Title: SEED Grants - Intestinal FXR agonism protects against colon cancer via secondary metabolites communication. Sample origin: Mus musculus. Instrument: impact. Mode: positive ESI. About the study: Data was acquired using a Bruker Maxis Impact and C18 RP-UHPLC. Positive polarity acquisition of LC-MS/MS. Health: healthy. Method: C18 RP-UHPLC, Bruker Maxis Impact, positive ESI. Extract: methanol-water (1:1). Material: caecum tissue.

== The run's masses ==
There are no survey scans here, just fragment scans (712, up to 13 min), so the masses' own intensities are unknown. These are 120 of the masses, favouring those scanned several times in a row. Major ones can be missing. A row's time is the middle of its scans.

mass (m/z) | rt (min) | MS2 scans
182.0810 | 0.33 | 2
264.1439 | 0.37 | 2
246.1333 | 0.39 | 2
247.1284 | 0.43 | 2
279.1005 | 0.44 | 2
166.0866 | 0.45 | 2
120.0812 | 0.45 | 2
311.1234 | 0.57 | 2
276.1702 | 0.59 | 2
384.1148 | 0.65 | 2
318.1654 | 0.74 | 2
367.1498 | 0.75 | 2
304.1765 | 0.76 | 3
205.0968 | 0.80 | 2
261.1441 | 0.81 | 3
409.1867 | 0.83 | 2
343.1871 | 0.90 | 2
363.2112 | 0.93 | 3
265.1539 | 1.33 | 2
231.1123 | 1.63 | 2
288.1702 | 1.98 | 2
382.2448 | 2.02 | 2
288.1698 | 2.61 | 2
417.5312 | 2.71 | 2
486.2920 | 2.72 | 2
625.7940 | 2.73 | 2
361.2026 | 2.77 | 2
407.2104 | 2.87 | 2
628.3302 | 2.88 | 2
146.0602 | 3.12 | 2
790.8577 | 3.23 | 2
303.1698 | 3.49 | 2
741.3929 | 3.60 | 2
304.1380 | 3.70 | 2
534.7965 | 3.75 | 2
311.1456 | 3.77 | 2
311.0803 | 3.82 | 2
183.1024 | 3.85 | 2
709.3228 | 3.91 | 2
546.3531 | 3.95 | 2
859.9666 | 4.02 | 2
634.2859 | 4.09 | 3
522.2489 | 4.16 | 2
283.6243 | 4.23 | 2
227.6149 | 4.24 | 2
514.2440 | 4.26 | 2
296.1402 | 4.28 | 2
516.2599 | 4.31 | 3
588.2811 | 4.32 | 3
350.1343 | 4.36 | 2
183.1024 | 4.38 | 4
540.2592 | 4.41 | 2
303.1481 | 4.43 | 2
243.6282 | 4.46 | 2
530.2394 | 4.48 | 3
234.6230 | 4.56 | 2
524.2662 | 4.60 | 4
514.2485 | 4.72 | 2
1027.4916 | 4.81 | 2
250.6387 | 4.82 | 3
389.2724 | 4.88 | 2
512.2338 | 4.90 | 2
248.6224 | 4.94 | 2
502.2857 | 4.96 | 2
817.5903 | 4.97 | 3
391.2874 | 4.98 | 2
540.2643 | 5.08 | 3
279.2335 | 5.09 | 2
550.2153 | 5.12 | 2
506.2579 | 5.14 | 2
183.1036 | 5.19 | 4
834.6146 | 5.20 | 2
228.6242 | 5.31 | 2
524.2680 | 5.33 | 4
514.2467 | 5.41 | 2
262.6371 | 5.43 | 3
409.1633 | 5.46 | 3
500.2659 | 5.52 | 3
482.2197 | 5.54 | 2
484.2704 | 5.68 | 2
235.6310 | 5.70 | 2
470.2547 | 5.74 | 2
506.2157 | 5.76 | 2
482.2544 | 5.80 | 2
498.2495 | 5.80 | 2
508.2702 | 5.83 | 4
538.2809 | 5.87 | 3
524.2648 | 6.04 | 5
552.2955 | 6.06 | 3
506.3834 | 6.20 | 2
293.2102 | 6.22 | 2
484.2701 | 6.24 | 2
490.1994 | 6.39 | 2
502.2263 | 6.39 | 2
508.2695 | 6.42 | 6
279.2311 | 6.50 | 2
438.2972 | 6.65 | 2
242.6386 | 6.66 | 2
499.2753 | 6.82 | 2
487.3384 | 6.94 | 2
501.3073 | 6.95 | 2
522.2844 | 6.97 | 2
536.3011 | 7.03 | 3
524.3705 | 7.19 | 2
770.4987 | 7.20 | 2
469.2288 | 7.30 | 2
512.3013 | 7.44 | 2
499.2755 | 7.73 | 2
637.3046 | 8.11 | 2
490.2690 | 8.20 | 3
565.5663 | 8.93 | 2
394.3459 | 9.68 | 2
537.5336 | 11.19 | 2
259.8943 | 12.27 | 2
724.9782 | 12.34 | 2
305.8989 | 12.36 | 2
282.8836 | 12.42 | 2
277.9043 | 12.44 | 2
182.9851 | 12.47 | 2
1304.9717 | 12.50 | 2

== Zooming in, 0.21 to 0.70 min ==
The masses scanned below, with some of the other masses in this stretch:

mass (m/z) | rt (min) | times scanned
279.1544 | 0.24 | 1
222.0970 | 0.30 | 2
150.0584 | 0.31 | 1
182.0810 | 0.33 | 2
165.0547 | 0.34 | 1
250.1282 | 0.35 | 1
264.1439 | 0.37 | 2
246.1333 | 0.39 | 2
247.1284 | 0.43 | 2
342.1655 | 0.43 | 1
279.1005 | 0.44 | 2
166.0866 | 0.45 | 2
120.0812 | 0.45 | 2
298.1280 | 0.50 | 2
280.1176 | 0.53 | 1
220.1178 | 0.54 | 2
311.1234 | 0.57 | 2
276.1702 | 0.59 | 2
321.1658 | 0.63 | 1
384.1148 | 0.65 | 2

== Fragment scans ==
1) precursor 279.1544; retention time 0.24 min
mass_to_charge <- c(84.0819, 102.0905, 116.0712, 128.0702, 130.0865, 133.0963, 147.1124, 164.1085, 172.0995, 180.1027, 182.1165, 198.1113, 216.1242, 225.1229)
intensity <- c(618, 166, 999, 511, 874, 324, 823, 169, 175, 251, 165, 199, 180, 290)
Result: C11H23N2O6+; most likely C11H22N2O6 as [M+H]+. No structure assigned. Confidence 0.92.
Assigned peaks: 225.1229: C11H17N2O3+ (loss of 3 H2O); 216.1242: C10H18NO4+ (loss of CH5NO2); 180.1027: C10H14NO2+; 147.1124: C6H15N2O2+; 130.0865: C6H12NO2+; 128.0702: C6H10NO2+; 116.0712: C5H10NO2+; 102.0905: C5H12NO+
Chance of each structure for C11H22N2O6 [M+H]+: 0.33 NC(CCCCNCC(=O)C(O)C(O)CO)C(=O)O; 0.26 NC(CCCCNCC1(O)OCC(O)C1O)C(=O)O; 0.41 something else

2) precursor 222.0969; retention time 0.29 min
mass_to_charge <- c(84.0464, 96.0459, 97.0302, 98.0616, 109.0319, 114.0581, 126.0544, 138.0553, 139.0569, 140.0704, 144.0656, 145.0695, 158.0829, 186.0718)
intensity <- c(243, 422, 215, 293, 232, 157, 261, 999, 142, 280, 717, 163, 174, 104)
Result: [M+H]+ of C8H15NO6; a weak lead is N-acetylglucosamine, CC(=O)NC1C(O)OC(CO)C(O)C1O or something close to it. Confidence 0.58. Likely class: Organooxygen compounds.
Assigned peaks: 144.0656: C6H10NO3+ (loss of C2H6O3); 140.0704: C7H10NO2+; 138.0553: C7H8NO2+; 126.0544: C6H8NO2+
Chance of each structure for C8H15NO6 [M+H]+: 0.38 N-acetylglucosamine, CC(=O)NC1C(O)OC(CO)C(O)C1O; 0.10 N-Acetyl-D-Mannosamine, CC(=O)NC(C=O)C(O)C(O)C(O)CO; 0.04 C=C(O)NC1C(O)OC(CO)C(O)C1O; 0.03 CC(=O)NC1C(O)C(O)OC(CO)C1O; 0.45 something else

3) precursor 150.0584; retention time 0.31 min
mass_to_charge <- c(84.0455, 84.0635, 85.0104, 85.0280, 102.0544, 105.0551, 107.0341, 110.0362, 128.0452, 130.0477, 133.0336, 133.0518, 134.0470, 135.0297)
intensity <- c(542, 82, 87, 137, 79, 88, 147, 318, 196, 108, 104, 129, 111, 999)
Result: Ion formula C5H12NO2S+; adduct and structure open. A better scan would help confirm this. Some main peaks are unassigned, so the spectrum may be mixed.

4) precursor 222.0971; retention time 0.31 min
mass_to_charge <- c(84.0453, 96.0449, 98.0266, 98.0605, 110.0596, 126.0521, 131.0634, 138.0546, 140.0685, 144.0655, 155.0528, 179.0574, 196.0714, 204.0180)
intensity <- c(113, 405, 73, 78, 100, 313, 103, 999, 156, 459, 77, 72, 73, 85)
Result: [M+H]+ of C8H15NO6; a weak lead is N-acetylglucosamine, CC(=O)NC1C(O)OC(CO)C(O)C1O or something close to it. A better scan would help confirm this. Confidence 0.54.
Assigned peaks: 144.0655: C6H10NO3+ (loss of C2H6O3); 138.0546: C7H8NO2+; 110.0596: C6H8NO+; 98.0605: C5H8NO+; 96.0449: C5H6NO+; 84.0453: C4H6NO+
Chance of each structure for C8H15NO6 [M+H]+: 0.35 N-acetylglucosamine, CC(=O)NC1C(O)OC(CO)C(O)C1O; 0.09 N-Acetyl-D-Mannosamine, CC(=O)NC(C=O)C(O)C(O)C(O)CO; 0.04 C=C(O)NC1C(O)OC(CO)C(O)C1O; 0.03 CC(=O)NC1C(O)C(O)OC(CO)C1O; 0.49 something else

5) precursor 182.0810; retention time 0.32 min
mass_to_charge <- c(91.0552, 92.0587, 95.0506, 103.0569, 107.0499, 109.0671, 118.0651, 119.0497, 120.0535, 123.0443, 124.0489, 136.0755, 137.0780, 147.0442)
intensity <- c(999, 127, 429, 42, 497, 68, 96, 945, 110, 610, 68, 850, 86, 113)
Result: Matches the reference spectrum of Tyrosine. Formula C9H11NO3, ion [M+H]+, structure NC(Cc1ccc(O)cc1)C(=O)O.
Assigned peaks: 147.0442: C9H7O2+ (loss of H2O + NH3); 136.0755: C8H10NO+ tyrosine immonium; 123.0443: C7H7O2+ (loss of C2H5NO); 119.0497: C8H7O+ (loss of CH5NO2); 118.0651: C8H8N+ (loss of CH2O2 + H2O); 107.0499: C7H7O+ hydroxybenzyl; 91.0552: C7H7+ benzyl/tropylium

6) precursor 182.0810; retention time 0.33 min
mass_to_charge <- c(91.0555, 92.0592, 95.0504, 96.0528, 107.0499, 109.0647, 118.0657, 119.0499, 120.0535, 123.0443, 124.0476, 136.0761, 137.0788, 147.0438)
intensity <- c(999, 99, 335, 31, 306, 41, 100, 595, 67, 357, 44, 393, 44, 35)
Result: Level 2: Tyrosine | C9H11NO3 | [M+H]+ | NC(Cc1ccc(O)cc1)C(=O)O.
Assigned peaks: 136.0761: C8H10NO+ tyrosine immonium; 123.0443: C7H7O2+ (loss of C2H5NO); 119.0499: C8H7O+ (loss of CH5NO2); 107.0499: C7H7O+ hydroxybenzyl

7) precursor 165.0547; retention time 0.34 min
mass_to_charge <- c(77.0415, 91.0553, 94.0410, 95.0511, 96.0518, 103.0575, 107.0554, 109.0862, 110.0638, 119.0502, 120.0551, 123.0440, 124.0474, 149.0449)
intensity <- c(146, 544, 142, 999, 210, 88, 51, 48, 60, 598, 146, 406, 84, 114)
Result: Ion formula C9H9O3+; adduct and structure open. A better scan would help confirm this. Confidence 0.98.
Assigned peaks: 123.0440: C7H7O2+ (loss of C2H2O); 119.0502: C8H7O+ (loss of CH2O2); 94.0410: C6H6O+•; 91.0553: C7H7+ (loss of C2H2O3)

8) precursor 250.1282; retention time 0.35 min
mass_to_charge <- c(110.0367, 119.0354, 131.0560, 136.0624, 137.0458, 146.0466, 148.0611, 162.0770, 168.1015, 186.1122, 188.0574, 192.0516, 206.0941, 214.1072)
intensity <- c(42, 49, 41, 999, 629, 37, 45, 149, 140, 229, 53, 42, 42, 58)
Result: Ion formula C10H20NO6+; adduct and structure open. A better scan would help confirm this.

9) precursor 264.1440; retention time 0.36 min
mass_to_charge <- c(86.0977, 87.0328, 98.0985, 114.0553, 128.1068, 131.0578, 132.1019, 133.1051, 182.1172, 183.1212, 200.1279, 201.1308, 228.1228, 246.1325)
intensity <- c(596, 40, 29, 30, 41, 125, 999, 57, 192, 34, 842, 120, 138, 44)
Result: C11H22NO6+; most likely C11H21NO6 as [M+H]+. No structure assigned. Confidence 0.95. Likely class: Carboxylic acids and derivatives.
Assigned peaks: 228.1228: C11H18NO4+ (loss of 2 H2O); 200.1279: C10H18NO3+ (loss of CH2O2 + H2O); 182.1172: C10H16NO2+; 132.1019: C6H14NO2+; 128.1068: C7H14NO+
Chance of each structure for C11H21NO6 [M+H]+: 0.08 CC(C)CC(NCC(=O)C(O)C(O)CO)C(=O)O; 0.03 CC(C)CC(NC1OC(CO)C(O)C1O)C(=O)O (in silico); 0.03 CC(C)CC(NC(=O)CC(O)C(O)CO)C(=O)O (in silico); 0.86 something else

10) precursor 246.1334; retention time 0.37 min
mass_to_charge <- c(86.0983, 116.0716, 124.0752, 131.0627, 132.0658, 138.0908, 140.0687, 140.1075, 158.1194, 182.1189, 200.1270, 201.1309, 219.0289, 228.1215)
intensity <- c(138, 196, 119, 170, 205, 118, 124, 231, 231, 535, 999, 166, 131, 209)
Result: Ion formula C11H20NO5+; adduct and structure open.

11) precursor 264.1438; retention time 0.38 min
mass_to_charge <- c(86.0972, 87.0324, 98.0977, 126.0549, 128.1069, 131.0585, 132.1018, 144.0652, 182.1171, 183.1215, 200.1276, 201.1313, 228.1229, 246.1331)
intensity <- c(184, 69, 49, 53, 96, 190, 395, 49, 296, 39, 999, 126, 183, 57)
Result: C11H22NO6+; most likely C11H21NO6 as [M+H]+. No structure assigned. Confidence 0.98.
Assigned peaks: 246.1331: C11H20NO5+ (loss of H2O); 228.1229: C11H18NO4+ (loss of 2 H2O); 200.1276: C10H18NO3+ (loss of CH2O2 + H2O); 182.1171: C10H16NO2+; 144.0652: C6H10NO3+; 132.1018: C6H14NO2+; 128.1069: C7H14NO+; 126.0549: C6H8NO2+; 86.0972: C5H12N+
Chance of each structure for C11H21NO6 [M+H]+: 0.19 CC(C)CC(NCC(=O)C(O)C(O)CO)C(=O)O; 0.16 CC(C)CC(NCC1(O)OCC(O)C1O)C(=O)O (in silico); 0.65 something else

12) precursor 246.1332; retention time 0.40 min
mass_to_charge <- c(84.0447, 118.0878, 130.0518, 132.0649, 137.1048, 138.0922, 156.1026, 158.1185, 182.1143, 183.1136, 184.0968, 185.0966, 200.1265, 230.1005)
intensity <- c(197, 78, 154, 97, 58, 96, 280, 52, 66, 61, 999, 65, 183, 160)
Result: Ion formula C11H20NO5+; adduct and structure open. Confidence 0.97. Likely class: Carboxylic acids and derivatives.
Assigned peaks: 184.0968: C9H14NO3+ (loss of C2H6O2); 158.1185: C8H16NO2+ (loss of C3H4O3); 156.1026: C8H14NO2+ (loss of C3H6O3); 138.0922: C8H12NO+; 132.0649: C5H10NO3+; 84.0447: C4H6NO+

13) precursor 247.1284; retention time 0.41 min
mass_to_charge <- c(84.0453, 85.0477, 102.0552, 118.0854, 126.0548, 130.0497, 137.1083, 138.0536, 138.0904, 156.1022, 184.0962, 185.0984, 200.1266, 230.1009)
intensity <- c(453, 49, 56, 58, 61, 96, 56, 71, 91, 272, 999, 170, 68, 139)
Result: C10H19N2O5+; most likely C10H18N2O5 as [M+H]+. No structure assigned. A better scan would help confirm this. Confidence 0.80.
Assigned peaks: 184.0962: C9H14NO3+ (loss of CH5NO2); 156.1022: C8H14NO2+ (loss of C2H5NO3); 137.1083: C8H13N2+; 130.0497: C5H8NO3+; 126.0548: C6H8NO2+; 102.0552: C4H8NO2+; 84.0453: C4H6NO+
Chance of each structure for C10H18N2O5 [M+H]+: 0.33 gamma-glutamylvaline, CC(C)C(NC(=O)CCC(N)C(=O)O)C(=O)O; 0.07 2-amino-5-[[(1S)-1-carboxybutyl]amino]-5-oxopentanoic acid, CCCC(NC(=O)CCC(N)C(=O)O)C(=O)O; 0.60 something else

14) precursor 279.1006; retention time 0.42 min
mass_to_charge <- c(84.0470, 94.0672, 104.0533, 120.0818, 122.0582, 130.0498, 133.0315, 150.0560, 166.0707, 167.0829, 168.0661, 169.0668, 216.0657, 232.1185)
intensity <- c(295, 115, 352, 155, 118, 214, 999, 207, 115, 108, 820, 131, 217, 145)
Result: [M+H]+ of C10H18N2O5S, probably gamma-Glutamylmethionine, CSCCC(NC(=O)CCC(N)C(=O)O)C(=O)O. Confidence 0.74.
Assigned peaks: 232.1185: C10H18NO5+ (loss of HNS); 168.0661: C8H10NO3+; 166.0707: C5H12NO5+; 150.0560: C8H8NO2+; 133.0315: C5H9O2S+ (*C(CCSC)C(=O)O); 130.0498: C5H8NO3+ (*C(=O)CCC(N)C(=O)O); 120.0818: C8H10N+; 104.0533: C4H10NS+
Chance of each structure for C10H18N2O5S [M+H]+: 0.74 gamma-Glutamylmethionine, CSCCC(NC(=O)CCC(N)C(=O)O)C(=O)O; 0.26 something else

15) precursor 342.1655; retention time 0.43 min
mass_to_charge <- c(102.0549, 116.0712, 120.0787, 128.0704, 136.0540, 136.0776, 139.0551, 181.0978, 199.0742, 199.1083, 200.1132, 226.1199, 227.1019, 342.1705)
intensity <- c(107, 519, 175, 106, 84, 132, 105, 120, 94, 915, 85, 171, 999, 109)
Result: C15H24N3O6+; most likely C15H23N3O6 as [M+H]+. No structure assigned. Confidence 0.72.
Assigned peaks: 342.1705: C15H24N3O6+ (precursor); 227.1019: C10H15N2O4+; 226.1199: C10H16N3O3+; 199.1083: C9H15N2O3+; 181.0978: C9H13N2O2+; 139.0551: C11H7+; 128.0704: C6H10NO2+; 116.0712: C5H10NO2+; 102.0549: C4H8NO2+
Chance of each structure for C15H23N3O6 [M+H]+: 0.08 Pro-Glu-Pro, O=C(O)CCC(NC(=O)C1CCCN1)C(=O)N1CCCC1C(=O)O; 0.06 CC(NC(=O)C1CCCN1CC(=O)O)C(=O)N1CCCC1C(=O)O; 0.86 something else

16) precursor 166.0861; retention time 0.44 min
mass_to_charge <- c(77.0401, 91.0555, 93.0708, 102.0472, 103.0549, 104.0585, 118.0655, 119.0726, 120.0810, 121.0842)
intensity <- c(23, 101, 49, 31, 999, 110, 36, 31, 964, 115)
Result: Tentatively Phenylalanine, NC(Cc1ccccc1)C(=O)O (C9H11NO2, [M+H]+). Confidence 0.67.
Assigned peaks: 120.0810: C8H10N+ (loss of CH2O2); 103.0549: C8H7+ (loss of CH5NO2); 93.0708: C7H9+ (loss of C2H3NO2)
Chance of each structure for C9H11NO2 [M+H]+: 0.67 Phenylalanine, NC(Cc1ccccc1)C(=O)O; 0.33 something else

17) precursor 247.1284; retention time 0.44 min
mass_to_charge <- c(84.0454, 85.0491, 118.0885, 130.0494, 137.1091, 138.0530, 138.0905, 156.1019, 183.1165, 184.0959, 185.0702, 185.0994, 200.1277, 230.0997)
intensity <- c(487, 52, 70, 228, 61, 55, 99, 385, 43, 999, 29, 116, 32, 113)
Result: Ion formula C10H19N2O5+; adduct and structure open. A better scan would help confirm this.

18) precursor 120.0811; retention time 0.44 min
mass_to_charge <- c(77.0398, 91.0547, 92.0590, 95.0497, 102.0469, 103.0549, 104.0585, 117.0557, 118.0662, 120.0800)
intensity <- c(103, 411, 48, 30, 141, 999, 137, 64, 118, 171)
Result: Ion formula C8H10N+; adduct and structure open. Confidence 1.00.
Assigned peaks: 120.0800: C8H10N+ (precursor); 103.0549: C8H7+ (loss of NH3); 102.0469: C8H6+•; 91.0547: C7H7+ (loss of CH3N)

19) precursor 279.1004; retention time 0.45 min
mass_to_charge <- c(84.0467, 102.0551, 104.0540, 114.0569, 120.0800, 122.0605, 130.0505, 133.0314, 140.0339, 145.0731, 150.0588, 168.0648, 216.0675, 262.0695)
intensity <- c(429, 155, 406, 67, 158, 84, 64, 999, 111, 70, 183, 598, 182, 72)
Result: [M+H]+ of C10H18N2O5S, probably gamma-Glutamylmethionine, CSCCC(NC(=O)CCC(N)C(=O)O)C(=O)O. Confidence 0.75.
Assigned peaks: 168.0648: C8H10NO3+; 150.0588: C5H12NO2S+ (*NC(CCSC)C(=O)O); 140.0339: C6H6NO3+; 133.0314: C5H9O2S+ (*C(CCSC)C(=O)O); 130.0505: C5H8NO3+ (*C(=O)CCC(N)C(=O)O); 122.0605: C7H8NO+; 120.0800: C8H10N+; 104.0540: C4H10NS+; 102.0551: C4H8NO2+ (*CCC(N)C(=O)O)
Chance of each structure for C10H18N2O5S [M+H]+: 0.75 gamma-Glutamylmethionine, CSCCC(NC(=O)CCC(N)C(=O)O)C(=O)O; 0.25 something else

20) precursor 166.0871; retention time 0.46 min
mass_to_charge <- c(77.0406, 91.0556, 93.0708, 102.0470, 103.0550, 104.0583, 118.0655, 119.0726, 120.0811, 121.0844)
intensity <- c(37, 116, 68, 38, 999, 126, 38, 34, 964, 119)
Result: [M+H]+ of C9H11NO2; a weak lead is Phenylalanine, NC(Cc1ccccc1)C(=O)O or something close to it. Confidence 0.54.
Assigned peaks: 120.0811: C8H10N+ (loss of CH2O2); 103.0550: C8H7+ (loss of CH5NO2); 93.0708: C7H9+ (loss of C2H3NO2)
Chance of each structure for C9H11NO2 [M+H]+: 0.36 Phenylalanine, NC(Cc1ccccc1)C(=O)O; 0.64 something else

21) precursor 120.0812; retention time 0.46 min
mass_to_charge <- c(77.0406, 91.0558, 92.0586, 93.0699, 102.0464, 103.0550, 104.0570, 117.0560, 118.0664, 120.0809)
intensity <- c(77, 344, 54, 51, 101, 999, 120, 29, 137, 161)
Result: Tentative composition C8H10N+. A better scan would help confirm this. Confidence 0.89.
Assigned peaks: 120.0809: C8H10N+ (precursor); 103.0550: C8H7+ (loss of NH3); 102.0464: C8H6+•; 93.0699: C7H9+ (loss of HCN)

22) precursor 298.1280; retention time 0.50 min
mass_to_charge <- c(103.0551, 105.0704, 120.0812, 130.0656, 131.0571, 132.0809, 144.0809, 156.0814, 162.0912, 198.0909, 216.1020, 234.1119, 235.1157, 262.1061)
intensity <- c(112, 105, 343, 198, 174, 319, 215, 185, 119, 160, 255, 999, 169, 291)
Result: C14H20NO6+; most likely C14H19NO6 as [M+H]+. No structure assigned. Confidence 0.99.
Assigned peaks: 234.1119: C13H16NO3+ (loss of CH2O2 + H2O); 216.1020: C13H14NO2+; 198.0909: C13H12NO+; 162.0912: C10H12NO+; 156.0814: C11H10N+; 144.0809: C10H10N+; 132.0809: C9H10N+; 130.0656: C9H8N+; 120.0812: C8H10N+; 105.0704: C8H9+; 103.0551: C8H7+
Chance of each structure for C14H19NO6 [M+H]+: 0.28 O=C(O)C(Cc1ccccc1)NCC1(O)OCC(O)C1O; 0.05 O=CC(NC(Cc1ccccc1)C(=O)O)C(O)C(O)CO (in silico); 0.03 O=C(O)C(Cc1ccccc1)N=CC(O)C(O)C(O)CO (in silico); 0.64 something else

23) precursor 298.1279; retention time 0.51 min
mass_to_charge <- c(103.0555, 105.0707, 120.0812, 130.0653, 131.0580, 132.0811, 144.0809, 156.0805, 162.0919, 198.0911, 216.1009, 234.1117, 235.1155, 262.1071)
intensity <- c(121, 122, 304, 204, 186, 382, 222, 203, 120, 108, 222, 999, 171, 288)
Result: C14H20NO6+; most likely C14H19NO6 as [M+H]+. No structure assigned. Confidence 0.99.
Assigned peaks: 262.1071: C14H16NO4+ (loss of 2 H2O); 198.0911: C13H12NO+; 162.0919: C10H12NO+; 156.0805: C11H10N+; 144.0809: C10H10N+; 132.0811: C9H10N+; 130.0653: C9H8N+; 120.0812: C8H10N+; 105.0707: C8H9+
Chance of each structure for C14H19NO6 [M+H]+: 0.28 O=C(O)C(Cc1ccccc1)NCC1(O)OCC(O)C1O; 0.05 O=CC(NC(Cc1ccccc1)C(=O)O)C(O)C(O)CO (in silico); 0.03 O=C(O)C(Cc1ccccc1)N=CC(O)C(O)C(O)CO (in silico); 0.64 something else

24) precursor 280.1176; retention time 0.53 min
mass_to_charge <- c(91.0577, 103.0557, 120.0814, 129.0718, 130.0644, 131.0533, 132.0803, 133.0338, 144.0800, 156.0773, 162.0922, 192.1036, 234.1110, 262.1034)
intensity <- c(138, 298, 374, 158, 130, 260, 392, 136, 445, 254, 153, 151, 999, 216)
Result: Appears at about the same time as scan 22, and the two masses fit one molecule, C14H19NO6, as [M+H]+ there and [M+H-H2O]+ here. So this ion is probably C14H18NO5+.

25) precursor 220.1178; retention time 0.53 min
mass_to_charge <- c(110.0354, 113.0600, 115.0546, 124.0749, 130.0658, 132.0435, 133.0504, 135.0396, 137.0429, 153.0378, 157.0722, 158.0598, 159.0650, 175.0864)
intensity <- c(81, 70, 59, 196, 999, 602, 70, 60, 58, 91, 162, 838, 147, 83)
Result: Ion formula C9H18NO5+; adduct and structure open. A better scan would help confirm this.

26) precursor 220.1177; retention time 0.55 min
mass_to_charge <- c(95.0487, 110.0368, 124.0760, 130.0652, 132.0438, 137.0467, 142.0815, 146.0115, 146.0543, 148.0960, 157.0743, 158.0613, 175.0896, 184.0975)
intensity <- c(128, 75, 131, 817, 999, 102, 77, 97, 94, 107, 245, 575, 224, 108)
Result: [M+H]+ of C9H17NO5, probably pantothenic acid, CC(C)(CO)C(O)C(=O)NCCC(=O)O. Confidence 0.76.
Assigned peaks: 184.0975: C9H14NO3+ (loss of 2 H2O); 137.0467: C7H7NO2+•; 132.0438: C8H6NO+; 130.0652: C9H8N+; 124.0760: C7H10NO+; 95.0487: C6H7O+
Chance of each structure for C9H17NO5 [M+H]+: 0.76 pantothenic acid, CC(C)(CO)C(O)C(=O)NCCC(=O)O; 0.03 3-[(2,4-dihydroxy-4-methylpentanoyl)amino]propanoic acid, CC(C)(O)CC(O)C(=O)NCCC(=O)O; 0.21 something else

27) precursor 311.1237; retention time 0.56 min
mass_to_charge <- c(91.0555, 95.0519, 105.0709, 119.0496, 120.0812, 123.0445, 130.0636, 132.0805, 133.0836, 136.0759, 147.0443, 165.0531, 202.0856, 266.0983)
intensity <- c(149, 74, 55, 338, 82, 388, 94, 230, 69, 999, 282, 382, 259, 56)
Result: [M+H]+ of C14H18N2O6, probably Glutamyltyrosine, NC(CCC(=O)NC(Cc1ccc(O)cc1)C(=O)O)C(=O)O. Confidence 0.89.
Assigned peaks: 202.0856: C12H12NO2+; 147.0443: C9H7O2+; 136.0759: C8H10NO+ tyrosine immonium; 132.0805: C9H10N+; 123.0445: C7H7O2+; 120.0812: C8H10N+ phenylalanine immonium; 119.0496: C8H7O+; 105.0709: C8H9+
Chance of each structure for C14H18N2O6 [M+H]+: 0.89 Glutamyltyrosine, NC(CCC(=O)NC(Cc1ccc(O)cc1)C(=O)O)C(=O)O; 0.11 something else

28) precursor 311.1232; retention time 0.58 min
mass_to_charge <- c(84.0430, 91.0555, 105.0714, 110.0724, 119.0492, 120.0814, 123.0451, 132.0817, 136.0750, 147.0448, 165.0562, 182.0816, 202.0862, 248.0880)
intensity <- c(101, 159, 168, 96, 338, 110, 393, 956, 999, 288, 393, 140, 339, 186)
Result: [M+H]+ of C14H18N2O6; probably Glutamyltyrosine, NC(CCC(=O)NC(Cc1ccc(O)cc1)C(=O)O)C(=O)O or a near isomer. Confidence 0.76.
Assigned peaks: 202.0862: C12H12NO2+; 182.0816: C9H12NO3+; 147.0448: C9H7O2+; 136.0750: C8H10NO+; 132.0817: C9H10N+; 123.0451: C7H7O2+; 120.0814: C8H10N+; 119.0492: C8H7O+
Chance of each structure for C14H18N2O6 [M+H]+: 0.47 Glutamyltyrosine, NC(CCC(=O)NC(Cc1ccc(O)cc1)C(=O)O)C(=O)O; 0.09 alpha-Glutamyl-Tyrosine, NC(CCC(=O)O)C(=O)NC(Cc1ccc(O)cc1)C(=O)O; 0.08 tyrosylglutamic acid, NC(Cc1ccc(O)cc1)C(=O)NC(CCC(=O)O)C(=O)O; 0.36 something else

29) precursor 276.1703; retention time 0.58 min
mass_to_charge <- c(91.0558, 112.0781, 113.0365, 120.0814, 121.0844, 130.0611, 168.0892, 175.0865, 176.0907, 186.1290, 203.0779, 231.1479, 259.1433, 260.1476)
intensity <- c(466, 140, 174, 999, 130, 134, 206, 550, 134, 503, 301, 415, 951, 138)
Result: C15H22N3O2+; most likely C15H21N3O2 as [M+H]+. No structure assigned. A better scan would help confirm this. Confidence 0.75.
Assigned peaks: 259.1433: C15H19N2O2+ (loss of NH3); 186.1290: C13H16N+ (loss of C2H6N2O2); 175.0865: C10H11N2O+; 168.0892: C8H12N2O2+•; 130.0611: C4H8N3O2+; 120.0814: C8H10N+
Chance of each structure: 0.31 3-(4-aminobutyl)-6-benzylpiperazine-2,5-dione, NCCCCC1NC(=O)C(Cc2ccccc2)NC1=O as [M+H]+; 0.04 phenylalanyllysine, NCCCCC(NC(=O)C(N)Cc1ccccc1)C(=O)O as [M+H-H2O]+; 0.65 something else

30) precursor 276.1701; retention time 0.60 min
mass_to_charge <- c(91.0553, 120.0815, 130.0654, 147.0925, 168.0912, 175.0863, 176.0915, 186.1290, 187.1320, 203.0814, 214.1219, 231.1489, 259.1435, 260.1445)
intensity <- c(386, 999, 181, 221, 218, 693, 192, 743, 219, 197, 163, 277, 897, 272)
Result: Ion formula C15H22N3O2+; adduct and structure open. Confidence 1.00.
Assigned peaks: 259.1435: C15H19N2O2+ (loss of NH3); 231.1489: C14H19N2O+ (loss of CH3NO); 203.0814: C11H11N2O2+ (loss of C4H11N); 175.0863: C10H11N2O+; 147.0925: C9H11N2+; 130.0654: C9H8N+; 120.0815: C8H10N+; 91.0553: C7H7+
Chance of each structure for C15H21N3O2 [M+H]+: 0.17 3-(4-aminobutyl)-6-benzylpiperazine-2,5-dione, NCCCCC1NC(=O)C(Cc2ccccc2)NC1=O; 0.03 CC(C)(N)CC1NC(=O)C(Cc2ccccc2)NC1=O (in silico); 0.80 something else

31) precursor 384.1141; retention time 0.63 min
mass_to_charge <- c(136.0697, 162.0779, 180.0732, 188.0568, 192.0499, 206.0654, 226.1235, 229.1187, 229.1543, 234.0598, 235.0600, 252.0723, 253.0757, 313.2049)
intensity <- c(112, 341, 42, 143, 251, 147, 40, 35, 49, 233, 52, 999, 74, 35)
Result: Level 3: C14H17N5O8 | [M+H]+ | S-N6-succinyladenosine or isomer | c1nc2c(NC(CC(=O)O)C(=O)O)ncnc2n1C1OC(CO)C(O)C1O.
Assigned peaks: 234.0598: C6H10N4O6+•; 206.0654: C7H12NO6+; 192.0499: C6H10NO6+; 188.0568: C8H6N5O+; 162.0779: C7H8N5+

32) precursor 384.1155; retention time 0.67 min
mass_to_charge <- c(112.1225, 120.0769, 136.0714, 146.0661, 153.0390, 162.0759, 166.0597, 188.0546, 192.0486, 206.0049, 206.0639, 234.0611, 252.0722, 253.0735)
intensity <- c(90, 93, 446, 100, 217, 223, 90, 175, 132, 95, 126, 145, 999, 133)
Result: Tentatively S-N6-succinyladenosine, O=C(O)CC(Nc1ncnc2c1ncn2C1OC(CO)C(O)C1O)C(=O)O (C14H17N5O8, [M+H]+). Confidence 0.55.
Assigned peaks: 234.0611: C8H12NO7+; 206.0049: C4H4N3O7+; 188.0546: C5H8N4O4+•; 162.0759: C6H12NO4+; 153.0390: C4H9O6+; 136.0714: C3H10N3O3+; 120.0769: C3H10N3O2+
Chance of each structure for C14H17N5O8 [M+H]+: 0.55 S-N6-succinyladenosine, O=C(O)CC(Nc1ncnc2c1ncn2C1OC(CO)C(O)C1O)C(=O)O; 0.07 N=C1N=C2C(C(=O)N1)N(CC=CC(=O)O)C(=O)N2C1OC(CO)C(O)C1O; 0.04 O=C(O)CCC(=O)Nc1nc2c(ncn2C2OC(CO)C(O)C2O)c(=O)[nH]1 (in silico); 0.34 something else

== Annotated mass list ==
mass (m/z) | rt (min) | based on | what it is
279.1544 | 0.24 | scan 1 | probably C11H22N2O6 [M+H]+
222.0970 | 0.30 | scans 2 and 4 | tentatively N-acetylglucosamine or an isomer, C8H15NO6 [M+H]+
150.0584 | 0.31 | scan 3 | probably C5H12NO2S+ (the spectrum may be mixed)
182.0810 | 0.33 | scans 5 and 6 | putatively Tyrosine, C9H11NO3 [M+H]+
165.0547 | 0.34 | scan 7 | probably C9H9O3+
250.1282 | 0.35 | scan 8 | probably C10H20NO6+
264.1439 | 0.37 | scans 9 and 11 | probably C11H21NO6 [M+H]+
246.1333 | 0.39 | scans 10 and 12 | probably C11H20NO5+
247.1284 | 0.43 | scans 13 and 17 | probably C10H18N2O5 [M+H]+
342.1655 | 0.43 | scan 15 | probably C15H23N3O6 [M+H]+
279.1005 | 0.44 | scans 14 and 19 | likely gamma-Glutamylmethionine, C10H18N2O5S [M+H]+
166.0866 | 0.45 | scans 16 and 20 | tentatively Phenylalanine, C9H11NO2 [M+H]+
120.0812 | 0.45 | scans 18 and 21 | C8H10N+
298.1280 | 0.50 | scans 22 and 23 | probably C14H19NO6 [M+H]+
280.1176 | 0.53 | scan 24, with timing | probably [M+H-H2O]+ of the molecule that gives 298.1280 (C14H19NO6)
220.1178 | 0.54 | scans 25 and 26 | likely pantothenic acid, C9H17NO5 [M+H]+
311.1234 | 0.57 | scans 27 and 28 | likely Glutamyltyrosine, C14H18N2O6 [M+H]+
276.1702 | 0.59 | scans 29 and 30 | probably C15H21N3O2 [M+H]+
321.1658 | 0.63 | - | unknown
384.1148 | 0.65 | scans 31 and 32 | tentatively S-N6-succinyladenosine or an isomer, C14H17N5O8 [M+H]+

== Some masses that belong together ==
- At 0.50 min, 2 masses probably come from one molecule, C14H19NO6: 298.1280 [M+H]+ and 280.1176 [M+H-H2O]+.